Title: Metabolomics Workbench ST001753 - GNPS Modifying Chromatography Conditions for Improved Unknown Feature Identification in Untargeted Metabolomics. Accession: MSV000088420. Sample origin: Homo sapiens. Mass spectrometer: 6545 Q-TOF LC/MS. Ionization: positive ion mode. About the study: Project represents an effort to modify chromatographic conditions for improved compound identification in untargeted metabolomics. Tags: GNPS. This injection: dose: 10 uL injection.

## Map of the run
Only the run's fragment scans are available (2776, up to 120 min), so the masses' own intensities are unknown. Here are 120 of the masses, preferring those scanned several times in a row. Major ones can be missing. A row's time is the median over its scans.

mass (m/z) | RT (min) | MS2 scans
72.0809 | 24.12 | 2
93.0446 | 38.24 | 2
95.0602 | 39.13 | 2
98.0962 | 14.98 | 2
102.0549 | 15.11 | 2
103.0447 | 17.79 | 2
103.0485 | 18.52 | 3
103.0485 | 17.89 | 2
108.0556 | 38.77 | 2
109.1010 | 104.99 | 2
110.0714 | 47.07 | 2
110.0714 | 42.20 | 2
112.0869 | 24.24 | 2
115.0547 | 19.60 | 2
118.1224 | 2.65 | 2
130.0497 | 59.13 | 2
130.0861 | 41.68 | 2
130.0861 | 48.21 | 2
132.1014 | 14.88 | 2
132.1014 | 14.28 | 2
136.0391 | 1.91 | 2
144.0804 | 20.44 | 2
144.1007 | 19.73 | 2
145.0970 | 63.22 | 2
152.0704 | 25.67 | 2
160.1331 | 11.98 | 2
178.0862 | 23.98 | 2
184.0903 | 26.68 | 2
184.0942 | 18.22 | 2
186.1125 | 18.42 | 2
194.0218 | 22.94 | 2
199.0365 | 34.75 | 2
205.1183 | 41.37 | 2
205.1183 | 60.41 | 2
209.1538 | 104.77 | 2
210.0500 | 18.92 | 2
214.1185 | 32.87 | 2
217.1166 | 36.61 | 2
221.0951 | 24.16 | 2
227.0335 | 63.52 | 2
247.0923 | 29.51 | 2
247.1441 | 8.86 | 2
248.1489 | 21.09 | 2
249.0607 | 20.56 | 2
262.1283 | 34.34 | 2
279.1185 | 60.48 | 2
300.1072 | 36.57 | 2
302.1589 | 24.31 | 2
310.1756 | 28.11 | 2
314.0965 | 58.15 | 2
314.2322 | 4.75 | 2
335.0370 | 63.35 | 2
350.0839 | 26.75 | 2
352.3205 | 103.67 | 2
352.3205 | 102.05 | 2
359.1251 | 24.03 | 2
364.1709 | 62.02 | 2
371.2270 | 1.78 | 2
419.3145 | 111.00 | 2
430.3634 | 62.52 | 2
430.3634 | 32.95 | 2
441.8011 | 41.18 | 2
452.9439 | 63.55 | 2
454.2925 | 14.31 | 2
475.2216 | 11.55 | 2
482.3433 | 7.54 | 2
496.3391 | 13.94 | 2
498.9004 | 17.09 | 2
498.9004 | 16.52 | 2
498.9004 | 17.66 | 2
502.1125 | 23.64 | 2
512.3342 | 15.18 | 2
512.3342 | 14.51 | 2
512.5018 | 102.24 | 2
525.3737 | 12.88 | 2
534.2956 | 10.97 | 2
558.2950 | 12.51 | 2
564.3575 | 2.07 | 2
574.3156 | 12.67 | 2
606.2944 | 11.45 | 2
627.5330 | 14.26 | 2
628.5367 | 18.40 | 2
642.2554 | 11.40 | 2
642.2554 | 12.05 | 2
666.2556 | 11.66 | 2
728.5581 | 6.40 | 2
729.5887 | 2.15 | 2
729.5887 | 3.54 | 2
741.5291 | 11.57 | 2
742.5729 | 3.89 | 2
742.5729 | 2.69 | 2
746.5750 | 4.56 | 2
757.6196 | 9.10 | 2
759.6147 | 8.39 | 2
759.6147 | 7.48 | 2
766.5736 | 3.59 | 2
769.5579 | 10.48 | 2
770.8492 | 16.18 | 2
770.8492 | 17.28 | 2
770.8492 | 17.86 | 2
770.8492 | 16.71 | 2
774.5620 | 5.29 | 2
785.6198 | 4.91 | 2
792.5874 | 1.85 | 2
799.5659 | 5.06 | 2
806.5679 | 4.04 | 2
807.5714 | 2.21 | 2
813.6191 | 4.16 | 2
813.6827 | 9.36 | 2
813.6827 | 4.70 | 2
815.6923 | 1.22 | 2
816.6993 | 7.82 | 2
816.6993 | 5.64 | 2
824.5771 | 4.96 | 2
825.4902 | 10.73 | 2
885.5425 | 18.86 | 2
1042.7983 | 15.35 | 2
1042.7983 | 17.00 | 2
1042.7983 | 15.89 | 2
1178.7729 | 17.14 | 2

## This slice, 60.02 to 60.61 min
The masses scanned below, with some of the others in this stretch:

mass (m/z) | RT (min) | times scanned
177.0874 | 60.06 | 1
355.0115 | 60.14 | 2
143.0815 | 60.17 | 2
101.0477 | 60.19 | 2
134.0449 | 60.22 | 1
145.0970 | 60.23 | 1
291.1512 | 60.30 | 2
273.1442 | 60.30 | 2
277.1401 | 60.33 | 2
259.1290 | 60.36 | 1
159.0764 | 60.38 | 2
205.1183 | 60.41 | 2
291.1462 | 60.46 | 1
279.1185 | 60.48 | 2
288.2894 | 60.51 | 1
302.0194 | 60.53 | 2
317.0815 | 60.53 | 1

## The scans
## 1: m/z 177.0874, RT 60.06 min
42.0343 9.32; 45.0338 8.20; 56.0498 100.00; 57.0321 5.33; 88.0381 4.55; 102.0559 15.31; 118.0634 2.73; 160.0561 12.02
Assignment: C6H13N2O4+; most likely C6H12N2O4 as [M+H]+. No structure assigned. Class: Carboxylic acids and derivatives.
Fragment ions:
  42.0343 = C2H4N+
  45.0338 = C2H5O+
  56.0498 = C3H6N+
Candidates for C6H12N2O4 [M+H]+, with the chance of each:
  Ethylenediaminediacetic acid, O=C(O)CNCCNCC(=O)O (0.12)
  other (0.88)

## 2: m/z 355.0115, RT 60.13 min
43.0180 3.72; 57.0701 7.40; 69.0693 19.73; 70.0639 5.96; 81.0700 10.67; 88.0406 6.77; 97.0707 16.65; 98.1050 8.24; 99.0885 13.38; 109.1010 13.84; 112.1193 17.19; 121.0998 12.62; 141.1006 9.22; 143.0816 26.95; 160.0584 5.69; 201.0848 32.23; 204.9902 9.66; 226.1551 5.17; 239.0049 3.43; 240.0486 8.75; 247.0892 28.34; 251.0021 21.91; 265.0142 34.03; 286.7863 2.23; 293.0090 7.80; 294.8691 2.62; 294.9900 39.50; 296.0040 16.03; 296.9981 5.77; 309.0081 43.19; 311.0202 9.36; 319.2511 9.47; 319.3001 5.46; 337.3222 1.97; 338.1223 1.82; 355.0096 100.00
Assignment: Precursor loses C2H4O2 to 294.9900. Small ions: 143.0816 C6H11N2O2+, 109.1010 C8H13+, 81.0700 C6H9+, 69.0693 C5H9+, 57.0701 C4H9+, 43.0180 C2H3O+.

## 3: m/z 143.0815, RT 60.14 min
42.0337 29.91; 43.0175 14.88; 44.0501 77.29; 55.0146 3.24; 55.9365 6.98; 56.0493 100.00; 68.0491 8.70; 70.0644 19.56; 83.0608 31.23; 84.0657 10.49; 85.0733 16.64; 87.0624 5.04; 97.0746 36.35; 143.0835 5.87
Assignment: The ion is C6H11N2O2+.
Fragment ions:
  42.0337 = C2H4N+
  43.0175 = C2H3O+
  44.0501 = C2H6N+ (C4H5NO2 lost)
  56.0493 = C3H6N+ (C3H5NO2 lost)
  68.0491 = C4H6N+ (C2H5NO2 lost)
  70.0644 = C4H8N+ (C2H3NO2 lost)
  83.0608 = C4H7N2+ (C2H4O2 lost)

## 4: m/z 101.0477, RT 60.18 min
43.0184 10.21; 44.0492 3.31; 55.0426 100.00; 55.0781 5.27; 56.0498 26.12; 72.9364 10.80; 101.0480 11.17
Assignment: Precursor loses CH2O2 to 55.0426. Small ions: 56.0498 C3H6N+, 43.0184 C2H3O+.

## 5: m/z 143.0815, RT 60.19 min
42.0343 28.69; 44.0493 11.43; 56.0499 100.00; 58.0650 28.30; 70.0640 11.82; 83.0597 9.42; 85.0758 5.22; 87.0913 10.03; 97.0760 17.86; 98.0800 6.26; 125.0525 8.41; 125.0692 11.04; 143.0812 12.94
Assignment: The ion is C6H11N2O2+.
Fragment ions:
  42.0343 = C2H4N+
  44.0493 = C2H6N+ (C4H5NO2 lost)
  56.0499 = C3H6N+ (C3H5NO2 lost)
  58.0650 = C3H8N+ (C3H3NO2 lost)
  83.0597 = C4H7N2+ (C2H4O2 lost)
  85.0758 = C4H9N2+ (C2H2O2 lost)
  87.0913 = C4H11N2+ (C2O2 lost)
  97.0760 = C5H9N2+ (CH2O2 lost)
  143.0812 = C6H11N2O2+ (precursor)

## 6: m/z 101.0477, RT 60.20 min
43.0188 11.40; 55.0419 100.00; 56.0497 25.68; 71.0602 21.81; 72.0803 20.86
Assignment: Precursor loses CH2O2 to 55.0419. Small ions: 56.0497 C3H6N+.

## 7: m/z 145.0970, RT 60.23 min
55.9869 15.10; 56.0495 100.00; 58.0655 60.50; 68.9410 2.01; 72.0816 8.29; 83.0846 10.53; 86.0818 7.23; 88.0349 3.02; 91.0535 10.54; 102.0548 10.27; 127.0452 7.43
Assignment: Tentative composition C6H13N2O2+. This spectrum alone may not be enough to confirm it.
Fragment ions:
  56.0495 = C3H6N+ (C3H7NO2 lost)
  58.0655 = C3H8N+ (C3H5NO2 lost)
  72.0816 = C4H10N+ (C2H3NO2 lost)
  102.0548 = C4H8NO2+ (C2H5N lost)

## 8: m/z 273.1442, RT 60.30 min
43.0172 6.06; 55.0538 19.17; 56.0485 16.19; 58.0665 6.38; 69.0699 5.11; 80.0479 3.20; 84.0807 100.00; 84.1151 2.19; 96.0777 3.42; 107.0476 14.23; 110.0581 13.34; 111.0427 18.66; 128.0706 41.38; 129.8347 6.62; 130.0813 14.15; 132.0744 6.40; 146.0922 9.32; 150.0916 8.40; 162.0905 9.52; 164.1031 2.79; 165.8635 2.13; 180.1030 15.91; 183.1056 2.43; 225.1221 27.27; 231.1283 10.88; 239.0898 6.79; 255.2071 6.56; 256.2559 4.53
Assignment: C12H21N2O5+; most likely C12H20N2O5 as [M+H]+. No structure assigned.
Fragment ions:
  43.0172 = C2H3O+
  55.0538 = C4H7+
  56.0485 = C3H6N+
  69.0699 = C5H9+
  84.0807 = C5H10N+
  128.0706 = C6H10NO2+
  150.0916 = C9H12NO+
  162.0905 = C10H12NO+
  225.1221 = C11H17N2O3+ (CH4O2 lost)

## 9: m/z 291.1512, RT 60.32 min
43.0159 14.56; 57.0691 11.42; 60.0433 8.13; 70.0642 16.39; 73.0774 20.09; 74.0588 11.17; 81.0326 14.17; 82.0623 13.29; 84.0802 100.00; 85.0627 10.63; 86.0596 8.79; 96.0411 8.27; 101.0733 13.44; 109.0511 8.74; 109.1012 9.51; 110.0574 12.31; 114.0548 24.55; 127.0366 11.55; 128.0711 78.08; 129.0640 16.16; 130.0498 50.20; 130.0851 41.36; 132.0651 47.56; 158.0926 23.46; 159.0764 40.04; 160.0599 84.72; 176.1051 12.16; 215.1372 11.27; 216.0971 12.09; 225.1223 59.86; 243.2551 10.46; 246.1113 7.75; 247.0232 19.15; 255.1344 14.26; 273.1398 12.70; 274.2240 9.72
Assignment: Precursor loses H2O to 273.1398. Small ions: 109.1012 C8H13+, 86.0596 C4H8NO+, 84.0802 C5H10N+. Commonly read as 84.0802 (lysine or pipecolate immonium), though other structures fit.

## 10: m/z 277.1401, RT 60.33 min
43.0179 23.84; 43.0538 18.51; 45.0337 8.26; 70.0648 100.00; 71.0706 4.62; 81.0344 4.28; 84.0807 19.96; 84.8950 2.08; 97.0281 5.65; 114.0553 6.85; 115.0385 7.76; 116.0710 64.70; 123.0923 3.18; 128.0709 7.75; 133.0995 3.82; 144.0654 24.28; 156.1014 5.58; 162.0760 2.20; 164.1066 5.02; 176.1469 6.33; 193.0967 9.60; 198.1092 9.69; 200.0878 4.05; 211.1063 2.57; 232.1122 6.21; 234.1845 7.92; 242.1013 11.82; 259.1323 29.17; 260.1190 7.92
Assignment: The ion is C11H21N2O6+.
Fragment ions:
  43.0179 = C2H3O+
  43.0538 = C3H7+
  45.0337 = C2H5O+
  70.0648 = C4H8N+
  84.0807 = C5H10N+
  97.0281 = C5H5O2+
  114.0553 = C5H8NO2+
  115.0385 = C5H7O3+
  116.0710 = C5H10NO2+
  128.0709 = C6H10NO2+
  144.0654 = C6H10NO3+
  156.1014 = C8H14NO2+
  164.1066 = C10H14NO+
  193.0967 = C10H13N2O2+
  242.1013 = C11H16NO5+ (H2O + NH3 lost)
Candidates for C11H22N2O7 [M+H-H2O]+, with the chance of each:
  NC(CCCNCC(=O)C(O)C(O)C(O)CO)C(=O)O (in silico) (0.13)
  NC(CCCNCC1(O)OCC(O)C(O)C1O)C(=O)O (0.09)
  NC(CCCNCC1(O)OC(CO)C(O)C1O)C(=O)O (in silico) (0.04)
  NCCCC(NCC(=O)C(O)C(O)C(O)CO)C(=O)O (0.04)
  other (0.70)

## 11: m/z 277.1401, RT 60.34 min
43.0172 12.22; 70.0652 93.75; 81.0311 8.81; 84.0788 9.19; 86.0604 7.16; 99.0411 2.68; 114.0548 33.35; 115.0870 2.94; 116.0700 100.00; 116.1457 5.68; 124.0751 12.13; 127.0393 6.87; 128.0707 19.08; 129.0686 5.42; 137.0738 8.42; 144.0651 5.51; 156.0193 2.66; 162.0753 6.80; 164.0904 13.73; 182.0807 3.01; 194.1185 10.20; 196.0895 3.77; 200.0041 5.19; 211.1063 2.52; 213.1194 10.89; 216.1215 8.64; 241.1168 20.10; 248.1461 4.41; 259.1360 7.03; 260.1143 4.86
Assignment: The ion is C11H21N2O6+.
Fragment ions:
  43.0172 = C2H3O+
  70.0652 = C4H8N+
  86.0604 = C4H8NO+
  114.0548 = C5H8NO2+
  116.0700 = C5H10NO2+
  124.0751 = C7H10NO+
  127.0393 = C6H7O3+
  128.0707 = C6H10NO2+
  144.0651 = C6H10NO3+
  162.0753 = C6H12NO4+
Candidates for C11H22N2O7 [M+H-H2O]+, with the chance of each:
  NC(CCCNCC(=O)C(O)C(O)C(O)CO)C(=O)O (in silico) (0.13)
  NC(CCCNCC1(O)OCC(O)C(O)C1O)C(=O)O (0.09)
  NC(CCCNCC1(O)OC(CO)C(O)C1O)C(=O)O (in silico) (0.04)
  NCCCC(NCC(=O)C(O)C(O)C(O)CO)C(=O)O (0.04)
  other (0.70)

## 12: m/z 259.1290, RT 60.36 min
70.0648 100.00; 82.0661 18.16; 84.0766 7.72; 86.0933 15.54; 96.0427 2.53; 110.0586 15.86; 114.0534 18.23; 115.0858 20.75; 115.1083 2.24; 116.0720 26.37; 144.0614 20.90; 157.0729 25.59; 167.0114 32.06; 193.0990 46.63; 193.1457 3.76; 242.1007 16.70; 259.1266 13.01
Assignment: Tentative composition C11H19N2O5+. This ion alone may not settle the call.

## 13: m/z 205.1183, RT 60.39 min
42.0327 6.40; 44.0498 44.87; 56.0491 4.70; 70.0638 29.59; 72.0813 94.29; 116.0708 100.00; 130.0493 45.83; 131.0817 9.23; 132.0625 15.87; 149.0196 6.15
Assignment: C8H17N2O4+; most likely C8H16N2O4 as [M+H]+. No structure assigned.
Fragment ions:
  44.0498 = C2H6N+
  56.0491 = C3H6N+
  72.0813 = C4H10N+
  116.0708 = C5H10NO2+ (C3H7NO2 lost)
  130.0493 = C5H8NO3+ (C3H9NO lost)
  131.0817 = C5H11N2O2+ (C3H6O2 lost)

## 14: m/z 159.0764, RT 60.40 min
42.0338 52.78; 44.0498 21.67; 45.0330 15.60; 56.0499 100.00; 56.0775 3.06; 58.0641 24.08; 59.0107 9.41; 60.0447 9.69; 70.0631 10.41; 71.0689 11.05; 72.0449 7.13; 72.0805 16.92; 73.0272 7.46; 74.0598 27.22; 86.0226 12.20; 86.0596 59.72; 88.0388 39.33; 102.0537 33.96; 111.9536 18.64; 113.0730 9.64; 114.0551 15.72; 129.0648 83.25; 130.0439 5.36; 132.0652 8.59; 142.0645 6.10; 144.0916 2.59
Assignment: C6H11N2O3+; most likely C6H10N2O3 as [M+H]+. No structure assigned.
Fragment ions:
  42.0338 = C2H4N+
  44.0498 = C2H6N+
  45.0330 = C2H5O+
  56.0499 = C3H6N+
  58.0641 = C3H8N+
  60.0447 = C2H6NO+ (C4H5NO2 lost)
  72.0449 = C3H6NO+ (C3H5NO2 lost)
  72.0805 = C4H10N+ (C2HNO3 lost)
  74.0598 = C3H8NO+ (C3H3NO2 lost)
  86.0226 = C3H4NO2+ (C3H7NO lost)
  86.0596 = C4H8NO+ (C2H3NO2 lost)
  88.0388 = C3H6NO2+ (C3H5NO lost)
  114.0551 = C5H8NO2+ (CH3NO lost)
  129.0648 = C5H9N2O2+ (CH2O lost)
  132.0652 = C5H10NO3+ (HCN lost)

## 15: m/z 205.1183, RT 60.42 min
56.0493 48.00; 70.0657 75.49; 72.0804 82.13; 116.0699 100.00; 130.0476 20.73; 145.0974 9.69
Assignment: C8H17N2O4+; most likely C8H16N2O4 as [M+H]+. No structure assigned.
Fragment ions:
  56.0493 = C3H6N+
  70.0657 = C4H8N+
  72.0804 = C4H10N+
  116.0699 = C5H10NO2+ (C3H7NO2 lost)
  145.0974 = C6H13N2O2+ (C2H4O2 lost)

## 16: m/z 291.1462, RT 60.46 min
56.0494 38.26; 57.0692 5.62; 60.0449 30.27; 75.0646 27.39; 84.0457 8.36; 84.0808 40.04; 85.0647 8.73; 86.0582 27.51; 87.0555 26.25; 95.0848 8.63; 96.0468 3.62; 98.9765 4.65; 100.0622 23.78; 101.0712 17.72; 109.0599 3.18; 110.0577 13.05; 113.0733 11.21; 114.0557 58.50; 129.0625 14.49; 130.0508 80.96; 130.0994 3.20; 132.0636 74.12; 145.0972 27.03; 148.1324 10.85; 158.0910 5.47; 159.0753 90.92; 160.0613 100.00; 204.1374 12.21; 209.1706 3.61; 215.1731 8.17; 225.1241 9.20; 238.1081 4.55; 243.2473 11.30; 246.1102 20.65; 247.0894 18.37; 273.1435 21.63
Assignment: Small ions: 148.1324 C7H18NO2+, 145.0972 C6H13N2O2+, 101.0712 C4H9N2O+, 95.0848 C7H11+, 87.0555 C3H7N2O+, 85.0647 C5H9O+, 84.0808 C5H10N+, 60.0449 C2H6NO+, 57.0692 C4H9+, 56.0494 C3H6N+. Commonly read as 84.0808 (lysine or pipecolate immonium), though other structures fit.

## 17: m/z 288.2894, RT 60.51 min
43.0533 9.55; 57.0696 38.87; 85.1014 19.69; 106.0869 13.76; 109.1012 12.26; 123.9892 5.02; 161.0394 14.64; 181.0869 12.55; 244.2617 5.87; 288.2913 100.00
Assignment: Small ions: 85.1014 C6H13+, 57.0696 C4H9+.

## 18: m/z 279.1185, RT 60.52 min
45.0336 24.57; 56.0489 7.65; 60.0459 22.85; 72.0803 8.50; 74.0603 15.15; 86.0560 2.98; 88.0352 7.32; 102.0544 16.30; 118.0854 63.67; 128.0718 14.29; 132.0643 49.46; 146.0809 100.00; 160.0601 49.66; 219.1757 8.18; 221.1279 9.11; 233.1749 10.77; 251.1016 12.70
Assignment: [M+H]+ of C10H18N2O7, probably Hydroxyethylethylenediaminetriacetic acid, O=C(O)CN(CCO)CCN(CC(=O)O)CC(=O)O. Class: Carboxylic acids and derivatives.
Fragment ions:
  45.0336 = C2H5O+
  56.0489 = C3H6N+
  72.0803 = C4H10N+
  74.0603 = C3H8NO+
  102.0544 = C4H8NO2+
  118.0854 = C5H12NO2+
  146.0809 = C6H12NO3+
  160.0601 = C6H10NO4+
Candidates for C10H18N2O7 [M+H]+, with the chance of each:
  Hydroxyethylethylenediaminetriacetic acid, O=C(O)CN(CCO)CCN(CC(=O)O)CC(=O)O (0.78)
  other (0.22)

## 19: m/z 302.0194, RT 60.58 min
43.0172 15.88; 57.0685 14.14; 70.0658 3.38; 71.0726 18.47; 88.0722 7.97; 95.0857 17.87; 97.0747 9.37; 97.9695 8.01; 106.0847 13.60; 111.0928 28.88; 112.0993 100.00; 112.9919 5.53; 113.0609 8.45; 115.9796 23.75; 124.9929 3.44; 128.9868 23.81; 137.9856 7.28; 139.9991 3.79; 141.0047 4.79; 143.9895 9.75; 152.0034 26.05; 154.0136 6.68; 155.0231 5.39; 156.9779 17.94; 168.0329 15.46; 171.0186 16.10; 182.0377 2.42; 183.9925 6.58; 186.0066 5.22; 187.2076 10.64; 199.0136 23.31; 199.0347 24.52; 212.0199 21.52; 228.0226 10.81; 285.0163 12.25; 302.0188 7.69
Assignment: Small ions: 154.0136 C6H4NO4+, 95.0857 C7H11+, 43.0172 C2H3O+.

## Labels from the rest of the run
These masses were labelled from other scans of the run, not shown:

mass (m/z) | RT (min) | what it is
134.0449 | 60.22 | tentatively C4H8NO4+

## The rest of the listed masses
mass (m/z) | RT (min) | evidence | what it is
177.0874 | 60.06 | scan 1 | probably C6H12N2O4 [M+H]+
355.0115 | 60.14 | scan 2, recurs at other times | unknown (perhaps background, or a peak's tail)
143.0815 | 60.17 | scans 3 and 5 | C6H11N2O2+
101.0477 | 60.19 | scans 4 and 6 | unknown
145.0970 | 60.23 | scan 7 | tentatively C6H13N2O2+
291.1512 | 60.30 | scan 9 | unknown
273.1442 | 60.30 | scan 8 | probably C12H20N2O5 [M+H]+
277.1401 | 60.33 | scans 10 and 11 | C11H21N2O6+
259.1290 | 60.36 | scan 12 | tentatively C11H19N2O5+
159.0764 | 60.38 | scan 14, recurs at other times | probably C6H10N2O3 [M+H]+ (perhaps background, or a peak's tail)
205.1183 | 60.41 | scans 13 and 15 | probably C8H16N2O4 [M+H]+
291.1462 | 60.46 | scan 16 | unknown
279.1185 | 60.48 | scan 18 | likely Hydroxyethylethylenediaminetriacetic acid, C10H18N2O7 [M+H]+, usually a lab contaminant
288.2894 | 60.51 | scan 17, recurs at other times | unknown (perhaps background, or a peak's tail)
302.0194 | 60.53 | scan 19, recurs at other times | unknown (perhaps background, or a peak's tail)
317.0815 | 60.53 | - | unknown